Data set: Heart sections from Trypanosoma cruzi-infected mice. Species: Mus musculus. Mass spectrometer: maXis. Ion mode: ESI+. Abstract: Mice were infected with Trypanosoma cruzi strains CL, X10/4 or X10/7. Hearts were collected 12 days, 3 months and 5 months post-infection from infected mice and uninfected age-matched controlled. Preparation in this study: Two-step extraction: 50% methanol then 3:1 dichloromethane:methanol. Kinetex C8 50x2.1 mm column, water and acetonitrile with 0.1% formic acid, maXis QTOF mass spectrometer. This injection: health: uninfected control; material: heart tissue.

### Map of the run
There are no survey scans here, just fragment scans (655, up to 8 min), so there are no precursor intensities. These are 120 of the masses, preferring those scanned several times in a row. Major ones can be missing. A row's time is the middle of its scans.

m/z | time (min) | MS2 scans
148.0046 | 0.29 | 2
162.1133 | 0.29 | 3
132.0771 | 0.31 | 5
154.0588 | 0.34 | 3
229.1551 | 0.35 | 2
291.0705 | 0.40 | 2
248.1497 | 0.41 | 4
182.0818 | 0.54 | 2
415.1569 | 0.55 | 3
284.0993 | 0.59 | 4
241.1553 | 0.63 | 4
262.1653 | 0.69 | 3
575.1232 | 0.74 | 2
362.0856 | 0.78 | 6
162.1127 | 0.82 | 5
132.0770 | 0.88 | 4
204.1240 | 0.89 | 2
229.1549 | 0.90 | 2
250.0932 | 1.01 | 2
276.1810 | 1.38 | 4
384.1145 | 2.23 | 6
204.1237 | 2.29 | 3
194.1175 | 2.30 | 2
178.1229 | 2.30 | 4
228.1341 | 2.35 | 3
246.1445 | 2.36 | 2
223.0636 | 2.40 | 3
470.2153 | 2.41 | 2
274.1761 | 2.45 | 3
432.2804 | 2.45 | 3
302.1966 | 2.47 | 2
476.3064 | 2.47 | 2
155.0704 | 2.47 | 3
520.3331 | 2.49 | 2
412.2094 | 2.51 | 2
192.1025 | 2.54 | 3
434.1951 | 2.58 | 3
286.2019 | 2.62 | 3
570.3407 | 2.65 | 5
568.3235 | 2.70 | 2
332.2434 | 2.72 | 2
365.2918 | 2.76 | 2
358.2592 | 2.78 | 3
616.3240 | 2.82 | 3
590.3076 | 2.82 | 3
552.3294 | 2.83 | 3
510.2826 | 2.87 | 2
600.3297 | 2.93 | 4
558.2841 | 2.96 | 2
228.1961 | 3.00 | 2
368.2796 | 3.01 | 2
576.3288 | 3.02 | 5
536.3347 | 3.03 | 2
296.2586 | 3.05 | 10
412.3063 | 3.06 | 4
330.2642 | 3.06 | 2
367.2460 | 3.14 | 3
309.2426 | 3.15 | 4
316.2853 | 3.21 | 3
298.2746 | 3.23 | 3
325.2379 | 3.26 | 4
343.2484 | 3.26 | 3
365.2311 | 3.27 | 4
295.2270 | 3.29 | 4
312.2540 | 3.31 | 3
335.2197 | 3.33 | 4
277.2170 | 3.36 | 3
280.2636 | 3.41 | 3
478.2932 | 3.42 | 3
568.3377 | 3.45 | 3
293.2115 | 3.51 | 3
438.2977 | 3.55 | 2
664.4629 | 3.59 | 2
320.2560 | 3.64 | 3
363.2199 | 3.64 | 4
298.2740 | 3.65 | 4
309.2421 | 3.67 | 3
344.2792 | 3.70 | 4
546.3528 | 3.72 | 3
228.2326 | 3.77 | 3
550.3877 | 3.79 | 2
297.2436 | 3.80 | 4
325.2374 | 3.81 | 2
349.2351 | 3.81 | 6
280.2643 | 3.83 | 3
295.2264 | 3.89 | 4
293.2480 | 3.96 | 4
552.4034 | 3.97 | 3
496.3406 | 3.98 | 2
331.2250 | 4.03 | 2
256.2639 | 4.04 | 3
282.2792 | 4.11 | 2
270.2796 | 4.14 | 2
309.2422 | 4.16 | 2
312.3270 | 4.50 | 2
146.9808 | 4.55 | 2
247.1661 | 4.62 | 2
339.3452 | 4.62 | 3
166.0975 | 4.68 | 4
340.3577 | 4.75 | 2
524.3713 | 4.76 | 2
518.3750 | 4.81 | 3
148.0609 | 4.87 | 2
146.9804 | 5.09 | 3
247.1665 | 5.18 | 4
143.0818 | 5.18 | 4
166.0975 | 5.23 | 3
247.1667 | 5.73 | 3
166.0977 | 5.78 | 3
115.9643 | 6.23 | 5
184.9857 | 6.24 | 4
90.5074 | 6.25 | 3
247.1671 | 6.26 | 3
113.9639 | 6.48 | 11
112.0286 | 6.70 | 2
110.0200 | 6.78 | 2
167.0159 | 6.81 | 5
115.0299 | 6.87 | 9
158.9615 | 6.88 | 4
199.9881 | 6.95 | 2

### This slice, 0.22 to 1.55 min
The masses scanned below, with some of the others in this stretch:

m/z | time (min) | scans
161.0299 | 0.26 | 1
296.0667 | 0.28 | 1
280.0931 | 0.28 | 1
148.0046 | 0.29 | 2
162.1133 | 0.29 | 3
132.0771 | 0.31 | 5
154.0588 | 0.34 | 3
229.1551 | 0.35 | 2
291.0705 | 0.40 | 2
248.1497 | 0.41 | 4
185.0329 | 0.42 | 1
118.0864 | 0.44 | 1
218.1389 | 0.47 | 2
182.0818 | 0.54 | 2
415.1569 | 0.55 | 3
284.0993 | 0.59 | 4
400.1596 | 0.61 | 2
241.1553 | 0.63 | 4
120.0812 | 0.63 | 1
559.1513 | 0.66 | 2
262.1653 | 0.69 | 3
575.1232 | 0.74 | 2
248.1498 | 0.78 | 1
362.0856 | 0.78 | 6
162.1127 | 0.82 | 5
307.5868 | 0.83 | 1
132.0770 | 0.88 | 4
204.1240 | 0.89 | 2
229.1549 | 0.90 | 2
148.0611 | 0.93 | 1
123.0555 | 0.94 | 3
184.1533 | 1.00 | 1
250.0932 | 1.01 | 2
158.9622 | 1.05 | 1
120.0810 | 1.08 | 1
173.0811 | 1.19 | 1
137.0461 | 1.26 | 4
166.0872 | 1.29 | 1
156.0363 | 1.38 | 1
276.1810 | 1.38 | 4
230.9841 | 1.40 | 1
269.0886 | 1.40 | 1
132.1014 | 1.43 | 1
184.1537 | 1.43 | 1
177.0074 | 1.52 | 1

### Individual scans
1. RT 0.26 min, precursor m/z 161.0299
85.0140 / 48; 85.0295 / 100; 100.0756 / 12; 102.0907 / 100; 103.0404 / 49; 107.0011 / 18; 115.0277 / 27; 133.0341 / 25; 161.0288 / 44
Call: Losses from the precursor: CO to 133.0341. No confident formula. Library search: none.

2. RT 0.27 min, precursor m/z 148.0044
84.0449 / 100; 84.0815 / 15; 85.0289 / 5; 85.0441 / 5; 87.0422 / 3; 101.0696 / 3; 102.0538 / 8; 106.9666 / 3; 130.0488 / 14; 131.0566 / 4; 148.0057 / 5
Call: The ion is C2H7NNaO3S+. Another ion of the same compound would help confirm this. Some main peaks are unassigned, so the spectrum may be mixed.

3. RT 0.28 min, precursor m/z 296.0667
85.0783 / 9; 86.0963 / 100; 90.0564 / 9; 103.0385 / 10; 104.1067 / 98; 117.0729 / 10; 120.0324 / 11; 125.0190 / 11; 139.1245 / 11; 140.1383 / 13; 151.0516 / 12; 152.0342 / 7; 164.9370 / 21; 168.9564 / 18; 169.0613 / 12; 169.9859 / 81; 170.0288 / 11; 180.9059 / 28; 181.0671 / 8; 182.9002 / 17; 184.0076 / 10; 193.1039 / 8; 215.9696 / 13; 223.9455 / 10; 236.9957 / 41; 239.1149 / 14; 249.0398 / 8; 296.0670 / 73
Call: Losses from the precursor: C6H8O6 to 120.0324. The ion is C8H20KNO6P+. A better scan would help confirm this.

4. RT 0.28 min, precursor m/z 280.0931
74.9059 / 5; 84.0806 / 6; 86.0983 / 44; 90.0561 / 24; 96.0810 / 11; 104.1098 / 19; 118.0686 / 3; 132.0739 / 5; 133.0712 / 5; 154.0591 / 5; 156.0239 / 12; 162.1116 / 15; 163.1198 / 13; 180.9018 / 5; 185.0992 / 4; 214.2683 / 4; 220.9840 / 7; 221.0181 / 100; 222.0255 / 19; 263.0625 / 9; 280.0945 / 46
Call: Glycero-3-phosphocholine, C[N+](C)(C)CCOP(=O)([O-])OCC(O)CO or a close isomer (C8H20NO6P, [M+Na]+). Confidence 1.00.
Candidates for C8H20NO6P [M+Na]+, with the chance of each: Glycero-3-phosphocholine, C[N+](C)(C)CCOP(=O)([O-])OCC(O)CO, p=0.39 | beta-glycerylphosphocholine, C[N+](C)(C)CCOP(=O)([O-])OC(CO)CO, p=0.06 | none of these, p=0.55

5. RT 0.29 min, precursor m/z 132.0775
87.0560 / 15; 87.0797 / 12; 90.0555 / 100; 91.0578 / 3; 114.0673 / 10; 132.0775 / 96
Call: Losses from the precursor: CH3NO to 87.0560. Likely Creatine, CN(CC(=O)O)C(=N)N (C4H9N3O2, [M+H]+). Confidence 0.77. Class: Carboxylic acids and derivatives. A better scan would help confirm this.
Candidates for C4H9N3O2 [M+H]+, with the chance of each: Creatine, CN(CC(=O)O)C(=N)N, p=0.77 | none of these, p=0.23

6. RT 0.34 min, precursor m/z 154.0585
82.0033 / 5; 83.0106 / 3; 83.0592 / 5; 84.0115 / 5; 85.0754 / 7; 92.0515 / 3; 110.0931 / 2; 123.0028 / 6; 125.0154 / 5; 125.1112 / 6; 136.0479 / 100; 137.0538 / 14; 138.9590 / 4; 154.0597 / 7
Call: Elutes with scan 5, and the two masses fit one molecule, C4H9N3O2, as [M+H]+ there and [M+Na]+ here. That would make the ion C4H9N3NaO2+.
Candidates for C4H9N3O2 [M+Na]+, with the chance of each: Creatine, CN(CC(=O)O)C(=N)N, p=0.37 | triazinane-4-carboxylic acid, O=C(O)C1CCNNN1, p=0.03 | none of these, p=0.60

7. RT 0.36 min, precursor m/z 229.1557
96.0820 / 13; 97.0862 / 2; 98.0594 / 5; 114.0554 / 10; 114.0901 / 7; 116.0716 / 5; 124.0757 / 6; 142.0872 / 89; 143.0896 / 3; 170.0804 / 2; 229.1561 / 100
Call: Tentatively Tmap, CC(C(=O)N1CCCC1C(=O)[O-])[N+](C)(C)C (C11H21N2O3, [M]+). Confidence 0.69.
Candidates, with the chance of each: Tmap, CC(C(=O)N1CCCC1C(=O)[O-])[N+](C)(C)C as [M]+, p=0.69 | C[N+](C)(C)CCC(=O)N1CCCC1C(=O)O as [M]+ (in silico), p=0.03 | none of these, p=0.28

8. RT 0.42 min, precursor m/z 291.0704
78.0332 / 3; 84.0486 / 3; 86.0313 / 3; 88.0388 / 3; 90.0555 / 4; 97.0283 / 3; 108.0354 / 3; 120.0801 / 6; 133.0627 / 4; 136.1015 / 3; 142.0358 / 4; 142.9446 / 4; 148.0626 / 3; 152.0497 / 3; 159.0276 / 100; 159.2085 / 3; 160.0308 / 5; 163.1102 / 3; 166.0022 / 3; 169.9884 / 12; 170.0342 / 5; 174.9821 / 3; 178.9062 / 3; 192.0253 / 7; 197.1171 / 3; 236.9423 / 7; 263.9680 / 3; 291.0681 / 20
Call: Losses from the precursor: C5H8O4 to 159.0276. Tentatively Inosine, O=c1nc[nH]c2c1ncn2C1OC(CO)C(O)C1O (C10H12N4O5, [M+Na]+). Confidence 0.69. Class: Purine nucleosides. A better scan would help confirm this.
Candidates for C10H12N4O5 [M+Na]+, with the chance of each: Inosine, O=c1nc[nH]c2c1ncn2C1OC(CO)C(O)C1O, p=0.69 | Allopurinol riboside, OCC1OC(n2ncc3c(O)ncnc32)C(O)C1O, p=0.04 | none of these, p=0.27

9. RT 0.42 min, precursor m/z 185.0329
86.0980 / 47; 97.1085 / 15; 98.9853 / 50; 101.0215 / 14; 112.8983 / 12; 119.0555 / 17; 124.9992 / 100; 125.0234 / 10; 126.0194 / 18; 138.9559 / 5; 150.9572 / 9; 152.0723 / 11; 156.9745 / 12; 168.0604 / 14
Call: Tentatively Glutamine, NC(=O)CCC(N)C(=O)O (C5H10N2O3, [M+K]+). Another ion of the same compound would help confirm this. Confidence 0.63.

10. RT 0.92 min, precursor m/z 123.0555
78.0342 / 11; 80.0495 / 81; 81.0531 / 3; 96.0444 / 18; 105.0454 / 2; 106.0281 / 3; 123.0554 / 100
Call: Fragment formulas: 106.0281 C6H4NO+, 96.0444 C5H6NO+, 80.0495 C5H6N+, 78.0342 C5H4N+. The ion is C6H7N2O+. Confidence 1.00. Class: Pyridines and derivatives.

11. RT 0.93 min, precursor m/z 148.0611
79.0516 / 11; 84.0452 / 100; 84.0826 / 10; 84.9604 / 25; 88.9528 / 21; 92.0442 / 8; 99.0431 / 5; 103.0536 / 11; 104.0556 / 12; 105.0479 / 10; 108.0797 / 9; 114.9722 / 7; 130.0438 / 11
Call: Losses from the precursor: CH2O2 + H2O to 84.0452. The ion is C5H10NO4+. A better scan would help confirm this. Some main peaks are unassigned, so the spectrum may be mixed.

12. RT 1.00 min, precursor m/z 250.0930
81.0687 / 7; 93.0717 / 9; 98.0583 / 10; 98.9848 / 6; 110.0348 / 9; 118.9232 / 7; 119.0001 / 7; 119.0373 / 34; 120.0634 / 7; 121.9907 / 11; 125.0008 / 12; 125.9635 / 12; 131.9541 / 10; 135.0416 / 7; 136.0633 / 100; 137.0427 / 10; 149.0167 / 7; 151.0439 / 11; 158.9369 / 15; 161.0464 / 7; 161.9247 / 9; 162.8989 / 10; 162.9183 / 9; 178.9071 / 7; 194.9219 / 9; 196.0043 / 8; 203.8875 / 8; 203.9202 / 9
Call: The ion is C10H12N5O3+. Confidence 0.94. Class: Imidazopyrimidines.
Candidates, with the chance of each: Adenosine, Nc1ncnc2c1ncn2C1OC(CO)C(O)C1O as [M+H-H2O]+, p=0.26 | 3-(6-aminopurin-9-yl)-2-oxabicyclo[3.1.0]hexane-4,6-diol, Nc1ncnc2c1ncn2C1OC2C(O)C2C1O as [M+H]+, p=0.04 | none of these, p=0.70

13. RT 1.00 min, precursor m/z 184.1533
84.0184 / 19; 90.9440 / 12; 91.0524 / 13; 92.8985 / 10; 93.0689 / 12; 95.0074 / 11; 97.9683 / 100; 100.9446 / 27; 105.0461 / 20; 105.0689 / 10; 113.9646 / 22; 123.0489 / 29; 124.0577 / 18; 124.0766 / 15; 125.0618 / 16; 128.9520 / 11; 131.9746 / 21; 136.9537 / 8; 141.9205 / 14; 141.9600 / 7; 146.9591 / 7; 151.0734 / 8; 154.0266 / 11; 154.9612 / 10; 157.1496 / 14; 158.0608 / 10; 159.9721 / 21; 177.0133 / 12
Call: Reads as inorganic or metal-containing ion. A better scan would help confirm this. Confidence 0.78.

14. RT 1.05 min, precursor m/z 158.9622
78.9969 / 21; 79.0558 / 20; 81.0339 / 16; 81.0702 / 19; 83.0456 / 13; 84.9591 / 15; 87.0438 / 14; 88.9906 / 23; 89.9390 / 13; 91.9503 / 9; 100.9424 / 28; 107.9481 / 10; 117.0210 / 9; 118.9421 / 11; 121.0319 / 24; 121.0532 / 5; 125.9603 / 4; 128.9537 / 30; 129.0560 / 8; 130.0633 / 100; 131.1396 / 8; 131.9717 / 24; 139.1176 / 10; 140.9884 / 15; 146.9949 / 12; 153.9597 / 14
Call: Reads as salt cluster ion. A better scan would help confirm this. Confidence 0.78.

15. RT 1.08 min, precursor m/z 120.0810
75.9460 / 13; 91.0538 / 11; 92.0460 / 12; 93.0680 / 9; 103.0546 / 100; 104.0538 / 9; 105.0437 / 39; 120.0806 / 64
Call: Losses from the precursor: NH3 to 103.0546. The ion is C8H10N+. A better scan would help confirm this. Confidence 0.97.

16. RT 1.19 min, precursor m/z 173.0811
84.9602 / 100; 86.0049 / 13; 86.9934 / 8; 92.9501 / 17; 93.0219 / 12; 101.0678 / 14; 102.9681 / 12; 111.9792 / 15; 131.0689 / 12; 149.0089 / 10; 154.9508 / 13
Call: Reads as inorganic or metal-containing ion. A better scan would help confirm this. Confidence 0.78.

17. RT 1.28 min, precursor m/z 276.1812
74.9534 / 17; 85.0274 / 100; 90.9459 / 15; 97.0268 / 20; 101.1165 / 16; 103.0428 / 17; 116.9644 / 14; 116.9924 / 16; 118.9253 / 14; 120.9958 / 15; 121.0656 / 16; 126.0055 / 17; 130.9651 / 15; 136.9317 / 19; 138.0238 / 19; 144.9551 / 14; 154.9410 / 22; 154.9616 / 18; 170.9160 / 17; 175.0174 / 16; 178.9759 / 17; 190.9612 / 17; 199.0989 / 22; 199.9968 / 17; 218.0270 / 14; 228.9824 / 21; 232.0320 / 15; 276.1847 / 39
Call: Tentative composition C13H26NO5+. A better scan would help confirm this. Some main peaks are unassigned, so the spectrum may be mixed.

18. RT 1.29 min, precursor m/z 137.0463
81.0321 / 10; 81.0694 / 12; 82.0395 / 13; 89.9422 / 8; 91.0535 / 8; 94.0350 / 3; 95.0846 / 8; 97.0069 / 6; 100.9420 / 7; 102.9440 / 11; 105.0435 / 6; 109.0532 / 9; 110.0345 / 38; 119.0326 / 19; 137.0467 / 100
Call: Losses from the precursor: HCN to 110.0345. Peaks explained: 110.0345 C4H4N3O+, 82.0395 C3H4N3+. Ion C5H5N4O+, likely [M+H]+ of C5H4N4O; structure open.

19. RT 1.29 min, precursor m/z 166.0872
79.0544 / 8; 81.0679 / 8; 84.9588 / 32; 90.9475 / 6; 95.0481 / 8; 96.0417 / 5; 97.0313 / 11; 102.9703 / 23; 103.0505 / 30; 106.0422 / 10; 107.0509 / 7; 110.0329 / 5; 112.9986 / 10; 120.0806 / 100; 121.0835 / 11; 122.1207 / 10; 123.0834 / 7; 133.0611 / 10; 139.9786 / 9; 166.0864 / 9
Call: Losses from the precursor: CH2O2 to 120.0806. Tentative composition C9H12NO2+. A better scan would help confirm this. Some main peaks are unassigned, so the spectrum may be mixed.

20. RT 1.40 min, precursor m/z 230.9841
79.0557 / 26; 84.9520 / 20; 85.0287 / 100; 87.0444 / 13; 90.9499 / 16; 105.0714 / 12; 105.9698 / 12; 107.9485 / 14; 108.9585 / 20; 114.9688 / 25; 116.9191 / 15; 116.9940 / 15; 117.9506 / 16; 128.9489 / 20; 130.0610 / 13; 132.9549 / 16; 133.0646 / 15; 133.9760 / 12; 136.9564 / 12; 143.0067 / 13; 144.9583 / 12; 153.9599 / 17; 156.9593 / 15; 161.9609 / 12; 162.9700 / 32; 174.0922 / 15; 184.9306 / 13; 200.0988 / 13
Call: No confident formula. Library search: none.

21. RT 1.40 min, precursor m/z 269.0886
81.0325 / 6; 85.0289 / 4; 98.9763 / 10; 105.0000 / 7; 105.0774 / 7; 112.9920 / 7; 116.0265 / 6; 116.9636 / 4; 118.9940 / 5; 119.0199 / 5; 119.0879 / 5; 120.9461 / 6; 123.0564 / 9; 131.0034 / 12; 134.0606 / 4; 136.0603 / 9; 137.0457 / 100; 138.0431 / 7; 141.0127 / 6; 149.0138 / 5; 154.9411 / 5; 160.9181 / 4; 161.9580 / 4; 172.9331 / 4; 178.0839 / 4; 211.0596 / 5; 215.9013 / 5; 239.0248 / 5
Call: Losses from the precursor: C5H8O4 to 137.0457. Tentative composition C10H13N4O5+. Confidence 0.68.
Candidates for C10H12N4O5 [M+H]+, with the chance of each: Allopurinol riboside, OCC1OC(n2ncc3c(O)ncnc32)C(O)C1O, p=0.07 | Inosine, O=c1nc[nH]c2c1ncn2C1OC(CO)C(O)C1O, p=0.03 | none of these, p=0.90

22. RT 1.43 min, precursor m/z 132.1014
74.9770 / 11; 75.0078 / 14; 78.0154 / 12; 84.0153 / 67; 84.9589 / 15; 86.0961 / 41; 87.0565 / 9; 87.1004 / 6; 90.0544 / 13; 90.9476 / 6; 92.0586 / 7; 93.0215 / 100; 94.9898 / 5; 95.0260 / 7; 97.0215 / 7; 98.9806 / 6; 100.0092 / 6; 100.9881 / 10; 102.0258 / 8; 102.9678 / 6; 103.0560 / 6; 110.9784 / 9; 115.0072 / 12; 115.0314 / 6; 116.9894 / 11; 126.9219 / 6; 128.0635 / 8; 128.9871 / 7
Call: Losses from the precursor: C3H6 to 90.0544, CH2O2 to 86.0961. Tentative composition C6H14NO2+. Some main peaks are unassigned, so the spectrum may be mixed.

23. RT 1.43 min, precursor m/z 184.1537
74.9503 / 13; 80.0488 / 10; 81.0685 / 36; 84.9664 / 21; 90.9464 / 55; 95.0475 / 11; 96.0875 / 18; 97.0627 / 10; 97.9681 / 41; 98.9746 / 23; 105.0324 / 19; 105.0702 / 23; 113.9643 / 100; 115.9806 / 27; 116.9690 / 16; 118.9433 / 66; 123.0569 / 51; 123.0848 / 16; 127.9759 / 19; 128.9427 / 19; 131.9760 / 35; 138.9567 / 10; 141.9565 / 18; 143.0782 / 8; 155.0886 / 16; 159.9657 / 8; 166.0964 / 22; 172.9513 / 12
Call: Reads as inorganic or metal-containing ion. A better scan would help confirm this. Confidence 0.78.

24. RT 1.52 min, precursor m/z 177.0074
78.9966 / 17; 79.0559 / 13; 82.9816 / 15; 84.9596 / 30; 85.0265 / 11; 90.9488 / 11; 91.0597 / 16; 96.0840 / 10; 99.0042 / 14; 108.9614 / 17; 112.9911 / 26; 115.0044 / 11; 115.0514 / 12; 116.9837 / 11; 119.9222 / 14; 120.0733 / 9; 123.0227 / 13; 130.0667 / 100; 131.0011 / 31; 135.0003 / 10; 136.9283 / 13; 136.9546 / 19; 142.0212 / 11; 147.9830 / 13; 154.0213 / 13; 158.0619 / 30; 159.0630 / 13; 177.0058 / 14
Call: Losses from the precursor: CH2O2 to 131.0011, CH2O2 + H2O to 112.9911. No confident formula. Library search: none.

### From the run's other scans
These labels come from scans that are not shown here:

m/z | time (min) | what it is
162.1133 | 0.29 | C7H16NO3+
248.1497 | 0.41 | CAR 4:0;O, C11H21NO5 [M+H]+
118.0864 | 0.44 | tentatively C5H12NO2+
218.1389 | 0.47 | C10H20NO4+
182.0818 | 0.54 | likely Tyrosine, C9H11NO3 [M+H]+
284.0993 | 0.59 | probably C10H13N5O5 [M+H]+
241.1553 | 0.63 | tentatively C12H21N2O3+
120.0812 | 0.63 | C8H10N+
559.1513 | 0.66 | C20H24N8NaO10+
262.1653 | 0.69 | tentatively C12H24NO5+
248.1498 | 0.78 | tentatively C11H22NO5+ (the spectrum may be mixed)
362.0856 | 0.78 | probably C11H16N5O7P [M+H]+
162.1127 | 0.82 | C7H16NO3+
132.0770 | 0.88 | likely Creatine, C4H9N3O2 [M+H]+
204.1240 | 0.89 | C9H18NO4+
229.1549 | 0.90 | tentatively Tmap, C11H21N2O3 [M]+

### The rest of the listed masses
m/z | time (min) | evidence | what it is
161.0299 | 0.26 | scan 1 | not assigned
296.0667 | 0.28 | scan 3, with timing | probably [M+K]+ of the molecule that gives 280.0931 (Glycero-3-phosphocholine or an isomer)
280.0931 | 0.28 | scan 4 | Glycero-3-phosphocholine or an isomer, C8H20NO6P [M+Na]+
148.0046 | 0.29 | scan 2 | probably C2H7NNaO3S+ (the spectrum may be mixed)
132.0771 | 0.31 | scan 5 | likely Creatine, C4H9N3O2 [M+H]+
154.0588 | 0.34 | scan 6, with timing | probably [M+Na]+ of the molecule that gives 132.0771 (likely Creatine)
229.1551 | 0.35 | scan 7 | tentatively Tmap, C11H21N2O3 [M]+
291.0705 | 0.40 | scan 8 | tentatively Inosine, C10H12N4O5 [M+Na]+
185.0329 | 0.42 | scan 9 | tentatively Glutamine, C5H10N2O3 [M+K]+
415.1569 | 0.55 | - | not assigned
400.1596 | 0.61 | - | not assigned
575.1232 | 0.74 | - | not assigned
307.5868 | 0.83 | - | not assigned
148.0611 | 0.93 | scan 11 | probably C5H10NO4+ (the spectrum may be mixed)
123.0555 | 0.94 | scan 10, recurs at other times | C6H7N2O+ (perhaps background, or a peak's tail)
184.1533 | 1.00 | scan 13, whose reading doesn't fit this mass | not assigned
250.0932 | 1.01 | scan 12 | C10H12N5O3+
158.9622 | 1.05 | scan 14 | probably a salt cluster ion
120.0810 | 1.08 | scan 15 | probably C8H10N+
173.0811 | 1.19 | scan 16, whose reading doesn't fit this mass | not assigned
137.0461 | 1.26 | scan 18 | probably C5H4N4O [M+H]+
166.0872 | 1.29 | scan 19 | tentatively C9H12NO2+ (the spectrum may be mixed)
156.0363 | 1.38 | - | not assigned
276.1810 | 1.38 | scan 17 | tentatively C13H26NO5+ (the spectrum may be mixed)
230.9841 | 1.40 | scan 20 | not assigned
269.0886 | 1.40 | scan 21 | tentatively C10H13N4O5+
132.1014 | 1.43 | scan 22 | tentatively C6H14NO2+ (the spectrum may be mixed)
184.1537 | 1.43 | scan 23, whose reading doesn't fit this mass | not assigned
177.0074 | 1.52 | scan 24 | not assigned

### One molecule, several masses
- At 0.28 min, 2 masses probably come from one molecule, Glycero-3-phosphocholine or an isomer (C8H20NO6P): 280.0931 [M+Na]+ and 296.0667 [M+K]+.
- At 0.31 min, 2 masses probably come from one molecule, likely Creatine (C4H9N3O2): 132.0771 [M+H]+ and 154.0588 [M+Na]+.